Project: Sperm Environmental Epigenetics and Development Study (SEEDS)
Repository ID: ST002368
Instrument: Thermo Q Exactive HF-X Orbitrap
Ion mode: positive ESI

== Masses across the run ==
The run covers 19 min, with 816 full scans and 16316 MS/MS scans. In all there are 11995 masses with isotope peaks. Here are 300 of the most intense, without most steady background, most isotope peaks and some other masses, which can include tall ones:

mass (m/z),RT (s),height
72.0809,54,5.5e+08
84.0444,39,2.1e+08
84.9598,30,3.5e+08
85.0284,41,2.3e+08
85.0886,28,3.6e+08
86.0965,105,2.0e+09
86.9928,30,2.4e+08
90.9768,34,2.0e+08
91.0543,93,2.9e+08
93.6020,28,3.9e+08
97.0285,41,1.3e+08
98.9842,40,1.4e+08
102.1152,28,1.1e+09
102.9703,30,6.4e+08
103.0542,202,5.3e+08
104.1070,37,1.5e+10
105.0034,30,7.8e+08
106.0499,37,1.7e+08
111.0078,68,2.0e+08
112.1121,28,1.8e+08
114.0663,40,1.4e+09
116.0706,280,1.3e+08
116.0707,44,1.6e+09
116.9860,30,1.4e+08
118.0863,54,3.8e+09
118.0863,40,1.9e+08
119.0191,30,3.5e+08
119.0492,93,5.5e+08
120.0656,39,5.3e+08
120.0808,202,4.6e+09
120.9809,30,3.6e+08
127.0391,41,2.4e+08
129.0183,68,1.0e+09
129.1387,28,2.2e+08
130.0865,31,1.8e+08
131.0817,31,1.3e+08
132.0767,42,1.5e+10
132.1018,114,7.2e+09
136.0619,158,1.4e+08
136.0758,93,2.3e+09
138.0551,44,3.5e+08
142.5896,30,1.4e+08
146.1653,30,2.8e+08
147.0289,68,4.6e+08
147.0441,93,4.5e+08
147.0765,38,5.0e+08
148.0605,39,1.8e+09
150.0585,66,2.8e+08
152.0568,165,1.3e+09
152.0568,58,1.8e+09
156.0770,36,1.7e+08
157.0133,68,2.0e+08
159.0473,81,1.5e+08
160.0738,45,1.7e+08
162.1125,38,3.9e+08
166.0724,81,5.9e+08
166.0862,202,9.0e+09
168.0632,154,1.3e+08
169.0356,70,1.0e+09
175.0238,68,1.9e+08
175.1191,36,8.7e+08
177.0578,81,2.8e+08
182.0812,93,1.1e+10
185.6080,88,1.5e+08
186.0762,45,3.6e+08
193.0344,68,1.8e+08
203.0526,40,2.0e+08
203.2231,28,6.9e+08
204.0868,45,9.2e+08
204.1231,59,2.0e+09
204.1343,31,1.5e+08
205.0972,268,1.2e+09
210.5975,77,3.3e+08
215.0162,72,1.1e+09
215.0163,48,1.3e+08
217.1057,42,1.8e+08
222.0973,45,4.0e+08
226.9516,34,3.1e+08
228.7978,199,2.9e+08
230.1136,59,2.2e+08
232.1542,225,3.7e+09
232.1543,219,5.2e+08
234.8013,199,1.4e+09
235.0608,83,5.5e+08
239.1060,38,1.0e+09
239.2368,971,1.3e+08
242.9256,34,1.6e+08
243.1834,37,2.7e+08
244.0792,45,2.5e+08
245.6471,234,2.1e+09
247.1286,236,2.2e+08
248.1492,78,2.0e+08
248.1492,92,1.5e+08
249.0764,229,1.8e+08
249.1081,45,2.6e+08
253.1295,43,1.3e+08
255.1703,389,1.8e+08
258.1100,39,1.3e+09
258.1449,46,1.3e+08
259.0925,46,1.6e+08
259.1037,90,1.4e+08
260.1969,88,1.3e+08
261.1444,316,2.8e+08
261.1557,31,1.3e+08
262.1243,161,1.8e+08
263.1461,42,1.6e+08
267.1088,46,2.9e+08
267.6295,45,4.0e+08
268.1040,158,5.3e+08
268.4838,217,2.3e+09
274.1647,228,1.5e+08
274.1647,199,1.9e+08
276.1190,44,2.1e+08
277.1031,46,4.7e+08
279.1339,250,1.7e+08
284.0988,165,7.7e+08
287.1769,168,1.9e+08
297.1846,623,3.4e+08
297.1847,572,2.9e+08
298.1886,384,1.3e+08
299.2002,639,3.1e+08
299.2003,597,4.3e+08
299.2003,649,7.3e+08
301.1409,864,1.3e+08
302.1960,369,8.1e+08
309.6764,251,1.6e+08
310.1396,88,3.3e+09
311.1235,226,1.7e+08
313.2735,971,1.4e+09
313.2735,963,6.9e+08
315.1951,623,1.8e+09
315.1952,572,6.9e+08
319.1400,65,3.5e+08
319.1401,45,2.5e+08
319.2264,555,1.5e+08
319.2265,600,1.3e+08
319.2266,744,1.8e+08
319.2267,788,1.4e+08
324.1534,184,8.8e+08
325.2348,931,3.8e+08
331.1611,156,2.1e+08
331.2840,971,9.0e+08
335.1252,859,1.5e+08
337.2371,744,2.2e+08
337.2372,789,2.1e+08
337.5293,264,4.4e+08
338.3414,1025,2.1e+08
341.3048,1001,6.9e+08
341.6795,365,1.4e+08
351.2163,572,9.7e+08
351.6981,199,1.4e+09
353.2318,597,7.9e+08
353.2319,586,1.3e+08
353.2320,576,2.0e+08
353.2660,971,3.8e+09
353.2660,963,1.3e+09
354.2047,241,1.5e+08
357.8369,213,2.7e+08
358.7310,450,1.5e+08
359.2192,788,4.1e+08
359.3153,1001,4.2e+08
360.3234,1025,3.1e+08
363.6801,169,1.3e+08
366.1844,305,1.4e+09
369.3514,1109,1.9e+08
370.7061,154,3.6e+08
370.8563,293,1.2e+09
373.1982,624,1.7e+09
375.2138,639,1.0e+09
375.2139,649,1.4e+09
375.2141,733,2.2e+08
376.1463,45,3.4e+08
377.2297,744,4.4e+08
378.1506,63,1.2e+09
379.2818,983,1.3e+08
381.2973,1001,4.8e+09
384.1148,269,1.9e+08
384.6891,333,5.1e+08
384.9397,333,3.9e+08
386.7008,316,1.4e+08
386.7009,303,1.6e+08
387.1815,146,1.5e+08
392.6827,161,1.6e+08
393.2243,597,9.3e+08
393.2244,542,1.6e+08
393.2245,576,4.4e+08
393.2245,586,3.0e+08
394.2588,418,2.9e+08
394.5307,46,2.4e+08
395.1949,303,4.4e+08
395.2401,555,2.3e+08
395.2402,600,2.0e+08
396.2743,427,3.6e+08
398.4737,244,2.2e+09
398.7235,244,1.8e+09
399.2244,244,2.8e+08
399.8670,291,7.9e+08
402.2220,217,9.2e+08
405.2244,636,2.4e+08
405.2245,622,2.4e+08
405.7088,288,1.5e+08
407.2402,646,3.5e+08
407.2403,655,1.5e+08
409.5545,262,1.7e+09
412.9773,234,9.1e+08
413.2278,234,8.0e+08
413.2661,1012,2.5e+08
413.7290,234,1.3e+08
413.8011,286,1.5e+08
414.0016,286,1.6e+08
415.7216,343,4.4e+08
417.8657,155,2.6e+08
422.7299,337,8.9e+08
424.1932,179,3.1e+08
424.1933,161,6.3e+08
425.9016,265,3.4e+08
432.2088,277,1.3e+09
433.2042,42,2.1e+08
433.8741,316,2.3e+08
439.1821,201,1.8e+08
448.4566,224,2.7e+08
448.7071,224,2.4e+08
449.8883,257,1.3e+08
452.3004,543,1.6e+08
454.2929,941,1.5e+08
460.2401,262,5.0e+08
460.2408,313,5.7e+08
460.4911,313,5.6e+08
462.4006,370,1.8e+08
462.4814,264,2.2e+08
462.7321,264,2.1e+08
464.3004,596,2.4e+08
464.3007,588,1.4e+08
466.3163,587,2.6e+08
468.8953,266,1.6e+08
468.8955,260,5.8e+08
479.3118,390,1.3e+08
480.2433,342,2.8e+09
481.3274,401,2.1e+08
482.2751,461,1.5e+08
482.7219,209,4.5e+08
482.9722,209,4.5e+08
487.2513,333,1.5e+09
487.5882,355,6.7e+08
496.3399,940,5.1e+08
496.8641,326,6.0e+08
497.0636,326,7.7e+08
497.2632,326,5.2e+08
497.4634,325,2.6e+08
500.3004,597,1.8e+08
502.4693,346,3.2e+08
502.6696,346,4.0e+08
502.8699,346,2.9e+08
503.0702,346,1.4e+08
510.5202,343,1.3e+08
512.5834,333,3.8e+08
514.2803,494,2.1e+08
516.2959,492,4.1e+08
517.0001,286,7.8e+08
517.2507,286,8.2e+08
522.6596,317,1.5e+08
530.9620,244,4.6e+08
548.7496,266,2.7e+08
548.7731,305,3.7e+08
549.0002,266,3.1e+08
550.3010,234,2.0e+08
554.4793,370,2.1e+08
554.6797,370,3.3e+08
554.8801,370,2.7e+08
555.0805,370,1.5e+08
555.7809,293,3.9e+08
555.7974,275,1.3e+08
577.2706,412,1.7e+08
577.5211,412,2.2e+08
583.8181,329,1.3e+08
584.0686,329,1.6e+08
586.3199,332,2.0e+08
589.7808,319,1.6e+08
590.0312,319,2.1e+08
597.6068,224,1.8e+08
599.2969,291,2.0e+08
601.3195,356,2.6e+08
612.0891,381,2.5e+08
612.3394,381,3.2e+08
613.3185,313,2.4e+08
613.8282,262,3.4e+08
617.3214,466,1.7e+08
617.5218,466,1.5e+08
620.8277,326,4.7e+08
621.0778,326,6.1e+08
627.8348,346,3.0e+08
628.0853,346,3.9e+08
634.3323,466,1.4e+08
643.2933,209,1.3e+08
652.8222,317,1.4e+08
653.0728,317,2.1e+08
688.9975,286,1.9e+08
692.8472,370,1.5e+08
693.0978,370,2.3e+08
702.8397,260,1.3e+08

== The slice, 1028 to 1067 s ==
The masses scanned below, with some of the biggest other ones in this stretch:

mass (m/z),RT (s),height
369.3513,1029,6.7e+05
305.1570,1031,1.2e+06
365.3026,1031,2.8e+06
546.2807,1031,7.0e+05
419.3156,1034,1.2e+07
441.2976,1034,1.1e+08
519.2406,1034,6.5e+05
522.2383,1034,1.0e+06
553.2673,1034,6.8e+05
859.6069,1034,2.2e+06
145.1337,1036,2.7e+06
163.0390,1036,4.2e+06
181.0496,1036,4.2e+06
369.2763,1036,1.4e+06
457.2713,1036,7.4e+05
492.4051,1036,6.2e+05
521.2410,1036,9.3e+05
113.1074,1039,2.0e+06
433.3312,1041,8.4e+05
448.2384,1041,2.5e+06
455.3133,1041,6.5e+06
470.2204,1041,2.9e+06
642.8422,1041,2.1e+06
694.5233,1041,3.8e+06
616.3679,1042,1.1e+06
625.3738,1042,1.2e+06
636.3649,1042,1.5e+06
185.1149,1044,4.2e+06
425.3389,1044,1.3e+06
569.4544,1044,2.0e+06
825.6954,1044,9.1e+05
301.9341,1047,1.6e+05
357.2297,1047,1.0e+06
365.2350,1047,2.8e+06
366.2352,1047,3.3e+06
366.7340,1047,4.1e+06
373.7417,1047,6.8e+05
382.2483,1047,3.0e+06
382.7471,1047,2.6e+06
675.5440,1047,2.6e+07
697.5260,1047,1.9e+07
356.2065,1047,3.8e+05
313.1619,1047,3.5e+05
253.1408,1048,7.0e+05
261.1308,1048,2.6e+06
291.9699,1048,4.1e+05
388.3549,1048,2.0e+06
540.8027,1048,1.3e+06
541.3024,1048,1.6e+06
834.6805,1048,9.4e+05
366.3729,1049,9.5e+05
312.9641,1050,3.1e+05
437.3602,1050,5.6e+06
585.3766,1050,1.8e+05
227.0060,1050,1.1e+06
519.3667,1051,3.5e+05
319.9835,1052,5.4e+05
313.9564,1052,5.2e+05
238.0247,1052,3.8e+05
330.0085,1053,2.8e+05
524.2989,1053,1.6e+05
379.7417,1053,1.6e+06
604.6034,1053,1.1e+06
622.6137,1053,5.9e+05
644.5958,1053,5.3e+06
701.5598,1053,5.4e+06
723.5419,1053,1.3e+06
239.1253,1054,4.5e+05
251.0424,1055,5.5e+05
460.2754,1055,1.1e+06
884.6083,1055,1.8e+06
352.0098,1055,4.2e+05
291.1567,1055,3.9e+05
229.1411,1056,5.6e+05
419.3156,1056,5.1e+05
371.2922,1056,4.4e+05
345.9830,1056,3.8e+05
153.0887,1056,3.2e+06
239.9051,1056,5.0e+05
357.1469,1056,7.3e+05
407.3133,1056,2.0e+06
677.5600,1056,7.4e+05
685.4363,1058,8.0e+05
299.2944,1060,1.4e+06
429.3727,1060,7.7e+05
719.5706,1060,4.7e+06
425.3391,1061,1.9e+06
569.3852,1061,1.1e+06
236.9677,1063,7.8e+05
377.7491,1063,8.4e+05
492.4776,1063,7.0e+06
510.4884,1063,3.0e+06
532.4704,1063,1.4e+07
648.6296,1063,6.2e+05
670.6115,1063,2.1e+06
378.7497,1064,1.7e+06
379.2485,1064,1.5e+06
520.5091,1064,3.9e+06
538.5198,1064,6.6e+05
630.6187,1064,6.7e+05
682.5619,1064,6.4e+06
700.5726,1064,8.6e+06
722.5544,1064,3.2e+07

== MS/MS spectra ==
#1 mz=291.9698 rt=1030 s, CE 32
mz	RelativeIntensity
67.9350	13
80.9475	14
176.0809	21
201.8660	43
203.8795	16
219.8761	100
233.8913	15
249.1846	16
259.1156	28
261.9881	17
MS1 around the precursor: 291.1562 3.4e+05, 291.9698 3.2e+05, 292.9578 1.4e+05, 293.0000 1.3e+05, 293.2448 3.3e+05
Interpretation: Reads as inorganic or metal-containing ion. (p = 0.80)

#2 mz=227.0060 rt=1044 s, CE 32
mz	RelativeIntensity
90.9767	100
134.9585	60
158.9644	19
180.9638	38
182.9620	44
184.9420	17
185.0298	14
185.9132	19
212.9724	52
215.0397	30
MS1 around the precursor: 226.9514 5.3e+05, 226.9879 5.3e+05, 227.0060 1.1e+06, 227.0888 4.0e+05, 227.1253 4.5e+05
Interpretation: Reads as inorganic or metal-containing ion. (p = 0.80) The spectrum may be mixed.

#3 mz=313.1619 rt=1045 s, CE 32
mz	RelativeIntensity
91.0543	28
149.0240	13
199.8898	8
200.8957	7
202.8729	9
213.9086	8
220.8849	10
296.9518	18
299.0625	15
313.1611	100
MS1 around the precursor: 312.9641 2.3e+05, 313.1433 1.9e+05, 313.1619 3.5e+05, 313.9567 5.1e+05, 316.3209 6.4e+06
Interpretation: Ion formula probably C14H26NaO6+. The call may need more than this one scan. The spectrum may be mixed.

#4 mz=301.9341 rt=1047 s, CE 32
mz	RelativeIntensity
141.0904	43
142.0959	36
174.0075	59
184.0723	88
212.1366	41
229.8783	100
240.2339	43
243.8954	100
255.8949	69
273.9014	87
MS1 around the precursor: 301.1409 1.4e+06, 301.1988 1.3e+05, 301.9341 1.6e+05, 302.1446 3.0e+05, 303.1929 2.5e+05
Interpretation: Reads as inorganic or metal-containing ion. (p = 0.80) The spectrum may be mixed.

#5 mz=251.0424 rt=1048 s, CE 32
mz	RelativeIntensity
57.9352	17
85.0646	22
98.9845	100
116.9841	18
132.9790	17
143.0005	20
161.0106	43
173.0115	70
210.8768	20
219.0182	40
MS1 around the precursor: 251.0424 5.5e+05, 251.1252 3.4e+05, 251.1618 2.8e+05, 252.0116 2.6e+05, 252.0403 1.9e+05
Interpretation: By mass alone: 85.0646 C5H9O+. The spectrum may be mixed.

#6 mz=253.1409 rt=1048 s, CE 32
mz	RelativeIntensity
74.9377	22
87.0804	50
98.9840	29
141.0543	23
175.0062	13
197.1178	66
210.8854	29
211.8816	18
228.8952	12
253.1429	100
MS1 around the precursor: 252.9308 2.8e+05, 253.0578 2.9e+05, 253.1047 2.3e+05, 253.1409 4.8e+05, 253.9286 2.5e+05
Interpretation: By mass alone: 87.0804 C5H11O+. The spectrum may be mixed.

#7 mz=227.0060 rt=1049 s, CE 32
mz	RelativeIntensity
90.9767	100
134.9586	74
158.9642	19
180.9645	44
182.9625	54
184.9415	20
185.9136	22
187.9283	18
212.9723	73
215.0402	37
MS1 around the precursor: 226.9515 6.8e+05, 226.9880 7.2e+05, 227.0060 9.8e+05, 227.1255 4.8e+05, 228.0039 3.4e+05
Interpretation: Reads as inorganic or metal-containing ion. (p = 0.80) The spectrum may be mixed.

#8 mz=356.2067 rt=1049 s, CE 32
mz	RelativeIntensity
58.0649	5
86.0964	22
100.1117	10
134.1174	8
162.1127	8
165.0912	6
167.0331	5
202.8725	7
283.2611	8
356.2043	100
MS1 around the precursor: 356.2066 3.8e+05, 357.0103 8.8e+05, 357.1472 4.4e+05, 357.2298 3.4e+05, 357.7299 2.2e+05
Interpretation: Tentative formulas, best first: C18H30NO6+, score 0.65. Assuming C18H30NO6+: assigned product ions: 167.0331 C8H7O4+, 165.0912 C10H13O2+, 162.1127 C7H16NO3+.

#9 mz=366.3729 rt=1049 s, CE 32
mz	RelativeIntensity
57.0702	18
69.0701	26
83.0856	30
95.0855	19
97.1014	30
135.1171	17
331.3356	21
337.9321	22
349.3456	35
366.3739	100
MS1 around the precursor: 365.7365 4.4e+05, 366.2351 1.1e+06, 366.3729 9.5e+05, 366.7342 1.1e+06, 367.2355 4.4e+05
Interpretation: Likely formula C24H47NO ([M+H]+, ion C24H48NO+). (p = 0.93) Likely class: Fatty Acyls. The spectrum may be mixed.
Fragment ions:
366.3739 C24H48NO+ precursor
349.3456 C24H45O+ (loss of NH3)
331.3356 C24H43+ (loss of H2O + NH3)
135.1171 C10H15+
97.1014 C7H13+
95.0855 C7H11+
83.0856 C6H11+
69.0701 C5H9+
57.0702 C4H9+

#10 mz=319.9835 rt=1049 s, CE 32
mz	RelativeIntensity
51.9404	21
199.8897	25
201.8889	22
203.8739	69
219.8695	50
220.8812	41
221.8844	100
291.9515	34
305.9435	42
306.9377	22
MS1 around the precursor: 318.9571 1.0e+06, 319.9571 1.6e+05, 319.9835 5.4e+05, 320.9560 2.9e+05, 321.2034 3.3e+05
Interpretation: Reads as inorganic or metal-containing ion. (p = 0.80)

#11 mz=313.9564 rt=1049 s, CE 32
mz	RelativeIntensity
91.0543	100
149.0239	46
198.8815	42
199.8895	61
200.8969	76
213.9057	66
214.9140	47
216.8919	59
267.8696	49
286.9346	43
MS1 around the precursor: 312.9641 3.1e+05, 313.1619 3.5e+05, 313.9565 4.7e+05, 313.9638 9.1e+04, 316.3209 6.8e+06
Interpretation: Reads as inorganic or metal-containing ion. (p = 0.80)

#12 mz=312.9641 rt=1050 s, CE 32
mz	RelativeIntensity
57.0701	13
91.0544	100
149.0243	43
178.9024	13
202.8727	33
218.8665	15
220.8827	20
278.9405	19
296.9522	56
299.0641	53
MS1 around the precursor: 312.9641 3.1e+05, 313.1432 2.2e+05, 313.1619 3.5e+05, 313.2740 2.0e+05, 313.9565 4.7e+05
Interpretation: Reads as inorganic or metal-containing ion. A better scan would help confirm this. (p = 0.78) The spectrum may be mixed.

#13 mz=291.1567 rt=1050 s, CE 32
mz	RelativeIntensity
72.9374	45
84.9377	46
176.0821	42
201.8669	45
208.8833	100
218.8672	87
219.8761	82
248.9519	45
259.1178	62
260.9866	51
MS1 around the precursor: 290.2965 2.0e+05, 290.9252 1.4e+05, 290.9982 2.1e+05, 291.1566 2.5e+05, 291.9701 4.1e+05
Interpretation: Reads as inorganic or metal-containing ion. (p = 0.80) The spectrum may be mixed.

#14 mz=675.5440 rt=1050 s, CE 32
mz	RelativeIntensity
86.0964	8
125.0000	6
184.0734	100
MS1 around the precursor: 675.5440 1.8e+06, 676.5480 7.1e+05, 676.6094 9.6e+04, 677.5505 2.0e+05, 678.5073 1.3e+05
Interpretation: Level 3: SM 32:1;O2 | C37H75N2O6P | [M+H]+.
Fragment ions:
184.0734 C5H15NO4P+
125.0000 C2H6O4P+
86.0964 C5H12N+

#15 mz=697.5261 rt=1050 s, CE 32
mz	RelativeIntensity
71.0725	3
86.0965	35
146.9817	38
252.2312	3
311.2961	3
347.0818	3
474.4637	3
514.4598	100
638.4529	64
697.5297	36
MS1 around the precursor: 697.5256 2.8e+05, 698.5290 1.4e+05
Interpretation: Appears at about the same time as scan 14, and together they fit one molecule, C37H75N2O6P, as [M+H]+ there and [M+Na]+ here. [M+Na]+ of SM 32:1;O2, C37H75N2O6P. (p = 0.97).
Fragment ions:
697.5297 C37H75N2NaO6P+ precursor
638.4529 C34H66NNaO6P+ (loss of C3H9N)
514.4598 C32H61NNaO2+
146.9817 C2H5NaO4P+
86.0965 C5H12N+

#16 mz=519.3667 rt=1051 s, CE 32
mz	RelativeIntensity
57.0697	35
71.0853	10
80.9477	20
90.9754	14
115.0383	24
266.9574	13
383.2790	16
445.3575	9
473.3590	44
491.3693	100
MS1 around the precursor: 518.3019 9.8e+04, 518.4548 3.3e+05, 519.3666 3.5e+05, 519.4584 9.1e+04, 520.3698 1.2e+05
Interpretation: By mass alone: 71.0853 C5H11+, 57.0697 C4H9+.

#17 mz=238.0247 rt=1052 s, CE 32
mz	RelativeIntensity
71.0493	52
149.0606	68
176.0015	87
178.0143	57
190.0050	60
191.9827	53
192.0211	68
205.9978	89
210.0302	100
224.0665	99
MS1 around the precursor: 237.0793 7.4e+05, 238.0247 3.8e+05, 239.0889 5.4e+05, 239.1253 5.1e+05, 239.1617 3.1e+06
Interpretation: Precursor loses CO to 210.0302, CH4O to 205.9978, C2H6O to 191.9827. The spectrum may be mixed.

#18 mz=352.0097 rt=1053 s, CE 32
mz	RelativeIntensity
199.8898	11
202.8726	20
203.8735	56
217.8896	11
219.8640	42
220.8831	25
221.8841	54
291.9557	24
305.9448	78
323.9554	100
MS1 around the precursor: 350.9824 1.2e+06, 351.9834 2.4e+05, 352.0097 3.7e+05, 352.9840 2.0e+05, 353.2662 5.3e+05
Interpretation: Reads as inorganic or metal-containing ion. (p = 0.80) The spectrum may be mixed.

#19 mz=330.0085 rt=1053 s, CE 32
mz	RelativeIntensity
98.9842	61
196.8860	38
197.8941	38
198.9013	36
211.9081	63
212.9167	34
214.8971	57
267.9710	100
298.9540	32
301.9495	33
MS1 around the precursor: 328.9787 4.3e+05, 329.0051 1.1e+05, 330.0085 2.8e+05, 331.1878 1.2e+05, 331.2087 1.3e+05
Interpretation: Reads as inorganic or metal-containing ion. (p = 0.80)

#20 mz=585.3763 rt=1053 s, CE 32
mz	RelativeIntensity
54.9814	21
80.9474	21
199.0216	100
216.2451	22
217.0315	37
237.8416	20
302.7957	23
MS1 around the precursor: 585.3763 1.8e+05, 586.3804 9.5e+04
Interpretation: Likely formula C33H54O7 ([M+Na]+, ion C33H54NaO7+). (p = 0.84). Likely class: Steroids and steroid derivatives. A better scan would help confirm this.
Possible structures for C33H54O7 [M+Na]+ (probability):
0.43 Cholesterol glucosiduronate, CC(C)CCCC(C)C1CCC2C3CC=C4CC(OC5OC(C(=O)O)C(O)C(O)C5O)CCC4(C)C3CCC12C
0.57 none of these
Fragment ions:
217.0315 C6H10NaO7+
199.0216 C6H8NaO6+

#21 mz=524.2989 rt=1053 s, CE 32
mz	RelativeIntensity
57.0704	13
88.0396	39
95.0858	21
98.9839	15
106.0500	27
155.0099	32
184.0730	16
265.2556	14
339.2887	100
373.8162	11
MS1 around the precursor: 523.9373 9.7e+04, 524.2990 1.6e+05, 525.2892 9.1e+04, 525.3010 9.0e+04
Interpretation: [M+H]+ of LPS 18:1, C24H46NO9P. (p = 0.91).
Fragment ions:
339.2887 C21H39O3+
184.0730 C5H15NO4P+
155.0099 C3H8O5P+
106.0500 C3H8NO3+
98.9839 H4O4P+
95.0858 C7H11+
88.0396 C3H6NO2+
57.0704 C4H9+

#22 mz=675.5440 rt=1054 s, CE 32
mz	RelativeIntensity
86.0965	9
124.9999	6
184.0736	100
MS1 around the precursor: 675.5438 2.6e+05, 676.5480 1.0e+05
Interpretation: sphingomyelin; SM 32:1;O2; C37H75N2O6P; [M+H]+.
Fragment ions:
184.0736 C5H15NO4P+
124.9999 C2H6O4P+
86.0965 C5H12N+

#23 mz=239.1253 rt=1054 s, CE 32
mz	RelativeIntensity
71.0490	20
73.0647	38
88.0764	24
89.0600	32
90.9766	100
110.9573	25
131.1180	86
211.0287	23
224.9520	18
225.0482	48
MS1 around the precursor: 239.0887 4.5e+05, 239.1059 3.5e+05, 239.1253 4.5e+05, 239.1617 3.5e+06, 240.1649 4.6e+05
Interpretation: By mass alone: 131.1180 C6H15N2O+, 89.0600 C4H9O2+, 73.0647 C4H9O+, 71.0490 C4H7O+. Often a marker: 89.0600 (polyethylene glycol unit); isomers are possible. The spectrum may be mixed.

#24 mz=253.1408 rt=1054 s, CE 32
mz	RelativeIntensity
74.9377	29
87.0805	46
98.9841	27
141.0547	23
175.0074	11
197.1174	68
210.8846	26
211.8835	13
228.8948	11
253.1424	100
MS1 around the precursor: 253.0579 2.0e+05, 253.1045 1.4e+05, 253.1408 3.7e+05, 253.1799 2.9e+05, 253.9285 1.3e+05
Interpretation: Ion formula probably C12H22NaO4+. The call may need more than this one scan. (p = 0.71) The spectrum may be mixed.
Fragment ions:
253.1424 C12H22NaO4+ precursor
197.1174 C11H17O3+
141.0547 C7H9O3+
87.0805 C5H11O+

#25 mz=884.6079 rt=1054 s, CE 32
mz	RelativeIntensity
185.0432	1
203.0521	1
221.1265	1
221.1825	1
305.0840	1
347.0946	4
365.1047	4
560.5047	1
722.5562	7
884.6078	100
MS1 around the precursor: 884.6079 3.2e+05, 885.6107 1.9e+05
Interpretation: Likely formula C46H87NO13 ([M+Na]+, ion C46H87NNaO13+). (p = 0.88). Likely class: Sphingolipids.
Fragment ions:
884.6078 C46H87NNaO13+ precursor
560.5047 C36H66NO3+
347.0946 C12H20NaO10+
305.0840 C10H18NaO9+
203.0521 C6H12NaO6+
185.0432 C6H10NaO5+

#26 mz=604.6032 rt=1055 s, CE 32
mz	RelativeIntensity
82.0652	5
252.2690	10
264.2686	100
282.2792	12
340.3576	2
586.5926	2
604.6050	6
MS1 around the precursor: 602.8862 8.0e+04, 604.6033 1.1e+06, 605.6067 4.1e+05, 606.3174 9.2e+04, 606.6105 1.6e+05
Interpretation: Cer 18:1;O2/22:0, C40H79NO3, [M+H-H2O]+; ceramide by its class-specific fragments.
Fragment ions:
604.6050 C40H78NO2+ precursor
282.2792 C18H36NO+
264.2686 C18H34N+
252.2690 C17H34N+
82.0652 C5H8N+

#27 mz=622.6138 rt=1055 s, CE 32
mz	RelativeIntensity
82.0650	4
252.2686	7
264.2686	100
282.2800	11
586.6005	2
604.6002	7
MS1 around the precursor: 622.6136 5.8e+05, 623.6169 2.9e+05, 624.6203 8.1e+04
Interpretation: Appears at about the same time as scan 26, and the two masses fit one molecule, C40H79NO3, as [M+H-H2O]+ there and [M+H]+ here. ceramide; Cer 18:1;O2/22:0; C40H79NO3; [M+H]+.
Fragment ions:
282.2800 C18H36NO+
264.2686 C18H34N+
252.2686 C17H34N+

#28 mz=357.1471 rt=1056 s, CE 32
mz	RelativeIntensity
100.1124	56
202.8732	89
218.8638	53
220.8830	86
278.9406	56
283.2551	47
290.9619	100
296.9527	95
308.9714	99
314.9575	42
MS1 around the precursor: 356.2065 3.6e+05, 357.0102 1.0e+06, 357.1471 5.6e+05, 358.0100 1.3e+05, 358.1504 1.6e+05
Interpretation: By mass alone: 100.1124 C6H14N+. The spectrum may be mixed.

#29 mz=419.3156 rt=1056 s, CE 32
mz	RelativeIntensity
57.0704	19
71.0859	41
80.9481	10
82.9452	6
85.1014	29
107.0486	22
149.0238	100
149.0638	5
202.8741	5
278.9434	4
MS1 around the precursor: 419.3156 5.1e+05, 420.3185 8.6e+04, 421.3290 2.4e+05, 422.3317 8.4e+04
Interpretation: Ion C26H43O4+; neutral C26H42O4, RDBE 6; structure open.
Fragment ions:
149.0238 C8H5O3+
107.0486 C7H7O+
85.1014 C6H13+
71.0859 C5H11+
57.0704 C4H9+

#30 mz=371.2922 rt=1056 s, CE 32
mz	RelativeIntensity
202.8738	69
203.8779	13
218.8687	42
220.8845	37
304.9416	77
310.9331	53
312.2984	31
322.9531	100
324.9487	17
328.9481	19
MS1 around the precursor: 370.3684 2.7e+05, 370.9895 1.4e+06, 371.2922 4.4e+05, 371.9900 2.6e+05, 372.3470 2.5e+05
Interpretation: The ion is C23H40NaO2+. This ion alone may not settle the call. Some main peaks are unassigned, so the spectrum may be mixed. The spectrum may be mixed.

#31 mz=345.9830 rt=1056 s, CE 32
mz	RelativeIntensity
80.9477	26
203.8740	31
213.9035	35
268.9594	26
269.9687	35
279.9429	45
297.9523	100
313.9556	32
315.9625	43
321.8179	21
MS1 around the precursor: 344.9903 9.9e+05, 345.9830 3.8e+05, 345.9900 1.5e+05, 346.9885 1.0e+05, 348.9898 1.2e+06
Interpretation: Reads as inorganic or metal-containing ion. (p = 0.80)

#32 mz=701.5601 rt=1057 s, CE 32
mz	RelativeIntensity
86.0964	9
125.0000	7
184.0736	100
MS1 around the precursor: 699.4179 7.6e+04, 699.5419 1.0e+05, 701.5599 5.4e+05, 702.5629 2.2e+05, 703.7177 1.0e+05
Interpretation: SM 34:2;O2, C39H77N2O6P, [M+H]+; sphingomyelin by its class-specific fragments.
Fragment ions:
184.0736 C5H15NO4P+
125.0000 C2H6O4P+
86.0964 C5H12N+

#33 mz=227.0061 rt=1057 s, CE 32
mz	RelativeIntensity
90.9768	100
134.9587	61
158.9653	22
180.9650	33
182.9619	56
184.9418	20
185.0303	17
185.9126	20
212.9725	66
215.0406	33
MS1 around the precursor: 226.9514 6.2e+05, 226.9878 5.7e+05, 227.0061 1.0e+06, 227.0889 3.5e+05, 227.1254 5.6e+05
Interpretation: Reads as inorganic or metal-containing ion. (p = 0.80) The spectrum may be mixed.

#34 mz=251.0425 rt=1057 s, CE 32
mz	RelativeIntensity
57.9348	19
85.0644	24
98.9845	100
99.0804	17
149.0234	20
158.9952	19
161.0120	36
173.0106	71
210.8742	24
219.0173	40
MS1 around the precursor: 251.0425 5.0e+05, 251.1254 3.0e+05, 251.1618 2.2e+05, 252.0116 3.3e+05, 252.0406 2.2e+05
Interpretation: Precursor loses CH4O to 219.0173. By mass alone: 99.0804 C6H11O+. The spectrum may be mixed.

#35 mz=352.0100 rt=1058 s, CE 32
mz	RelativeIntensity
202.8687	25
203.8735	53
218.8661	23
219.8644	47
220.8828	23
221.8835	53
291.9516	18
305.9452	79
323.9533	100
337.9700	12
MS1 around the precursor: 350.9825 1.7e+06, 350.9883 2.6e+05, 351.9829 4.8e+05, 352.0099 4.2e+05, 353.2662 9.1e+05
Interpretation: Reads as inorganic or metal-containing ion. (p = 0.80) The spectrum may be mixed.

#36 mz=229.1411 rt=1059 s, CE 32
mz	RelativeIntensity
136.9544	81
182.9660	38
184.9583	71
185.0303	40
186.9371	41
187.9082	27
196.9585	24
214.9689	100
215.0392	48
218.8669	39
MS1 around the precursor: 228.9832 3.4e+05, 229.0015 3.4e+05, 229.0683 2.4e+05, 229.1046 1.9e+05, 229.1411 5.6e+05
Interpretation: Reads as inorganic or metal-containing ion. (p = 0.80) The spectrum may be mixed.

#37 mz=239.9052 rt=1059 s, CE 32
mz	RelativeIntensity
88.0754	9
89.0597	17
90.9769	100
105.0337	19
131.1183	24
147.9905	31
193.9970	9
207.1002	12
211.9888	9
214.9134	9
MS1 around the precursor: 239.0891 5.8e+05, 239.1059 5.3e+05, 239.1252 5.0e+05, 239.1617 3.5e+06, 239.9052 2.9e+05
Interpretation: Unknown. The spectrum may be mixed.

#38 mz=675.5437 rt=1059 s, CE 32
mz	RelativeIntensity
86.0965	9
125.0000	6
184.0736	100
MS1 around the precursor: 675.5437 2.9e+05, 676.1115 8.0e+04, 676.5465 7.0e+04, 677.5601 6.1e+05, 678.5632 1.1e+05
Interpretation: Fragments are those of a sphingomyelin. Mass fits SM 32:1;O2, C37H75N2O6P, as [M+H]+.
Fragment ions:
184.0736 C5H15NO4P+
125.0000 C2H6O4P+
86.0965 C5H12N+

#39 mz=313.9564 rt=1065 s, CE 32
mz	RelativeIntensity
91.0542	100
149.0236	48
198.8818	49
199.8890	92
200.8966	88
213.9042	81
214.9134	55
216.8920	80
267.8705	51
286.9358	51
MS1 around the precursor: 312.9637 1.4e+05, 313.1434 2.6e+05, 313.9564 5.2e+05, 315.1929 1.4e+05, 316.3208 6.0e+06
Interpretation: Reads as inorganic or metal-containing ion. (p = 0.80)

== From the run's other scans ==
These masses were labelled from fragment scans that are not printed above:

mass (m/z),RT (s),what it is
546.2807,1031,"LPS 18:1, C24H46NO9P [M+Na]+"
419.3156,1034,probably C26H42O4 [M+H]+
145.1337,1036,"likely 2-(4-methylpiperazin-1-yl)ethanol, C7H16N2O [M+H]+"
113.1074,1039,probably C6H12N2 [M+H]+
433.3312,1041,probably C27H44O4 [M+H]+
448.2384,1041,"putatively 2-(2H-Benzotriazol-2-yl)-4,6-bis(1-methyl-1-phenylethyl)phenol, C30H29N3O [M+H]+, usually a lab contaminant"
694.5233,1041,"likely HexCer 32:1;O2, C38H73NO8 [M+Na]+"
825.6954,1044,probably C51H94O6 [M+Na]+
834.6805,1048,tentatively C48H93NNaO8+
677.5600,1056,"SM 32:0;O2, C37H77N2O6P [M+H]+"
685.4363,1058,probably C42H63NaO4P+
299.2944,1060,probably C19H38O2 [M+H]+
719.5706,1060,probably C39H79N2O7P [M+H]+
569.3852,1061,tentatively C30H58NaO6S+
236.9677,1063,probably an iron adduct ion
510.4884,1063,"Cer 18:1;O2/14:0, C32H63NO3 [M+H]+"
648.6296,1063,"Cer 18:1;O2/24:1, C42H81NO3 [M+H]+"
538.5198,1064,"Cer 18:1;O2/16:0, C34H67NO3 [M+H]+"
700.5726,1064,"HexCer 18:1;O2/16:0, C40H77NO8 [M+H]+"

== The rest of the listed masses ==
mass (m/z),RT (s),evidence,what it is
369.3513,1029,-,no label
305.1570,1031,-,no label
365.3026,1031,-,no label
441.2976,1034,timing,probably [M+Na]+ of the molecule that gives 419.3156 (C26H42O4)
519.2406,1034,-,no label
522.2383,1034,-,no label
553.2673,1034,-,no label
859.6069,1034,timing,probably [2M+Na]+ of the molecule that gives 419.3156 (C26H42O4)
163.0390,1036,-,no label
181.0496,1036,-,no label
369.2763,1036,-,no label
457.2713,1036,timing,probably [M+K]+ of the molecule that gives 419.3156 (C26H42O4)
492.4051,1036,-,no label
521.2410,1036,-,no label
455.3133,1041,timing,probably [M+Na]+ of the molecule that gives 433.3312 (C27H44O4)
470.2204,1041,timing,"probably [M+Na]+ of the molecule that gives 448.2384 (C30H29N3O), usually a lab contaminant"
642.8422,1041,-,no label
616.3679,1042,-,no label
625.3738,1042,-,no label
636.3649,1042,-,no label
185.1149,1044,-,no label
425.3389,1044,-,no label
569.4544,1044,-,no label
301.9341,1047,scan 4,probably an inorganic or metal-containing ion
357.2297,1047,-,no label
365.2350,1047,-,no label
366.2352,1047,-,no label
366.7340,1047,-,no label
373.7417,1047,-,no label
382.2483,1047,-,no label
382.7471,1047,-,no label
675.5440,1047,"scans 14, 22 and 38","SM 32:1;O2, C37H75N2O6P [M+H]+"
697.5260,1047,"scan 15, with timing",probably [M+Na]+ of the molecule that gives 675.5440 (SM 32:1;O2)
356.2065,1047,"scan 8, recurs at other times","no label (perhaps background, or a peak's tail)"
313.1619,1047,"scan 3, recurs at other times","tentatively C14H26NaO6+ (the spectrum may be mixed) (perhaps background, or a peak's tail)"
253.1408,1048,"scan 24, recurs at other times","tentatively C12H22NaO4+ (the spectrum may be mixed) (perhaps background, or a peak's tail)"
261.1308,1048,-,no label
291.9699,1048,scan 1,probably an inorganic or metal-containing ion
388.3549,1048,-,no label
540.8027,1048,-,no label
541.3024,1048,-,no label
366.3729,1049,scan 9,probably C24H47NO [M+H]+ (the spectrum may be mixed)
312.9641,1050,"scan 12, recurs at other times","probably an inorganic or metal-containing ion (perhaps background, or a peak's tail)"
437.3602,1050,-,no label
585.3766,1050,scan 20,probably C33H54O7 [M+Na]+
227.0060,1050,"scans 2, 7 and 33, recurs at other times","probably an inorganic or metal-containing ion (perhaps background, or a peak's tail)"
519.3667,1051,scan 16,no label
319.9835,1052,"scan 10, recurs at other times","probably an inorganic or metal-containing ion (perhaps background, or a peak's tail)"
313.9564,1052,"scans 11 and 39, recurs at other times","probably an inorganic or metal-containing ion (perhaps background, or a peak's tail)"
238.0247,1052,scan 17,no label
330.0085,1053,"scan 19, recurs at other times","probably an inorganic or metal-containing ion (perhaps background, or a peak's tail)"
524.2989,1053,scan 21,"LPS 18:1, C24H46NO9P [M+H]+"
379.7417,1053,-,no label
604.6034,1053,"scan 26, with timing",probably [M+H-H2O]+ of the molecule that gives 622.6137 (Cer 18:1;O2/22:0)
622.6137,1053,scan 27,"Cer 18:1;O2/22:0, C40H79NO3 [M+H]+"
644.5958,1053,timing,probably [M+Na]+ of the molecule that gives 622.6137 (Cer 18:1;O2/22:0)
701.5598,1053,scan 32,"SM 34:2;O2, C39H77N2O6P [M+H]+"
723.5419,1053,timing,probably [M+Na]+ of the molecule that gives 701.5598 (SM 34:2;O2)
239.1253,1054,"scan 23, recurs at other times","no label (perhaps background, or a peak's tail)"
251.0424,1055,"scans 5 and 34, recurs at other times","no label (perhaps background, or a peak's tail)"
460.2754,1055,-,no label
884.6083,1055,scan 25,probably C46H87NO13 [M+Na]+
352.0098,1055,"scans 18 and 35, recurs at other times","probably an inorganic or metal-containing ion (perhaps background, or a peak's tail)"
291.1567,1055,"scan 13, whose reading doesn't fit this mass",no label
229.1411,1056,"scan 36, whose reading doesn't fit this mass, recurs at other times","no label (perhaps background, or a peak's tail)"
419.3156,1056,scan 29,C26H43O4+
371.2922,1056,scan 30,probably C23H40NaO2+ (the spectrum may be mixed)
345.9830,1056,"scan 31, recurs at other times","probably an inorganic or metal-containing ion (perhaps background, or a peak's tail)"
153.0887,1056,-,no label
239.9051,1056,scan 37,no label
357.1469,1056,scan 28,no label
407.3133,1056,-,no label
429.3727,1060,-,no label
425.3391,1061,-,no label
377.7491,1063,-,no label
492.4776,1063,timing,probably [M+H-H2O]+ of the molecule that gives 510.4884 (Cer 18:1;O2/14:0)
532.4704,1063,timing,probably [M+Na]+ of the molecule that gives 510.4884 (Cer 18:1;O2/14:0)
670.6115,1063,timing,probably [M+Na]+ of the molecule that gives 648.6296 (Cer 18:1;O2/24:1)
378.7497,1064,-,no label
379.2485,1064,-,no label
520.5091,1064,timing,probably [M+H-H2O]+ of the molecule that gives 538.5198 (Cer 18:1;O2/16:0)
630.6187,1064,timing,probably [M+H-H2O]+ of the molecule that gives 648.6296 (Cer 18:1;O2/24:1)
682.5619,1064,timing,probably [M+H-H2O]+ of the molecule that gives 700.5726 (HexCer 18:1;O2/16:0)
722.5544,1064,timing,probably [M+Na]+ of the molecule that gives 700.5726 (HexCer 18:1;O2/16:0)

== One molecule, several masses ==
- At 1034 s, 4 masses probably come from one molecule, C26H42O4: 419.3156 [M+H]+, 441.2976 [M+Na]+, 457.2713 [M+K]+ and 859.6069 [2M+Na]+.
- At 1041 s, 2 masses probably come from one molecule, putatively 2-(2H-Benzotriazol-2-yl)-4,6-bis(1-methyl-1-phenylethyl)phenol (C30H29N3O), usually a lab contaminant: 448.2384 [M+H]+ and 470.2204 [M+Na]+.
- At 1041 s, 2 masses probably come from one molecule, C27H44O4: 433.3312 [M+H]+ and 455.3133 [M+Na]+.
- At 1047 s, 2 masses probably come from one molecule, SM 32:1;O2 (C37H75N2O6P): 675.5440 [M+H]+ and 697.5260 [M+Na]+.
- At 1053 s, 2 masses probably come from one molecule, SM 34:2;O2 (C39H77N2O6P): 701.5598 [M+H]+ and 723.5419 [M+Na]+.
- At 1053 s, 3 masses probably come from one molecule, Cer 18:1;O2/22:0 (C40H79NO3): 622.6137 [M+H]+, 644.5958 [M+Na]+ and 604.6034 [M+H-H2O]+.
- At 1063 s, 3 masses probably come from one molecule, Cer 18:1;O2/14:0 (C32H63NO3): 510.4884 [M+H]+, 532.4704 [M+Na]+ and 492.4776 [M+H-H2O]+.
- At 1063 s, 3 masses probably come from one molecule, Cer 18:1;O2/24:1 (C42H81NO3): 648.6296 [M+H]+, 670.6115 [M+Na]+ and 630.6187 [M+H-H2O]+.
- At 1064 s, 3 masses probably come from one molecule, HexCer 18:1;O2/16:0 (C40H77NO8): 700.5726 [M+H]+, 722.5544 [M+Na]+ and 682.5619 [M+H-H2O]+.
- At 1064 s, 2 masses probably come from one molecule, Cer 18:1;O2/16:0 (C34H67NO3): 538.5198 [M+H]+ and 520.5091 [M+H-H2O]+.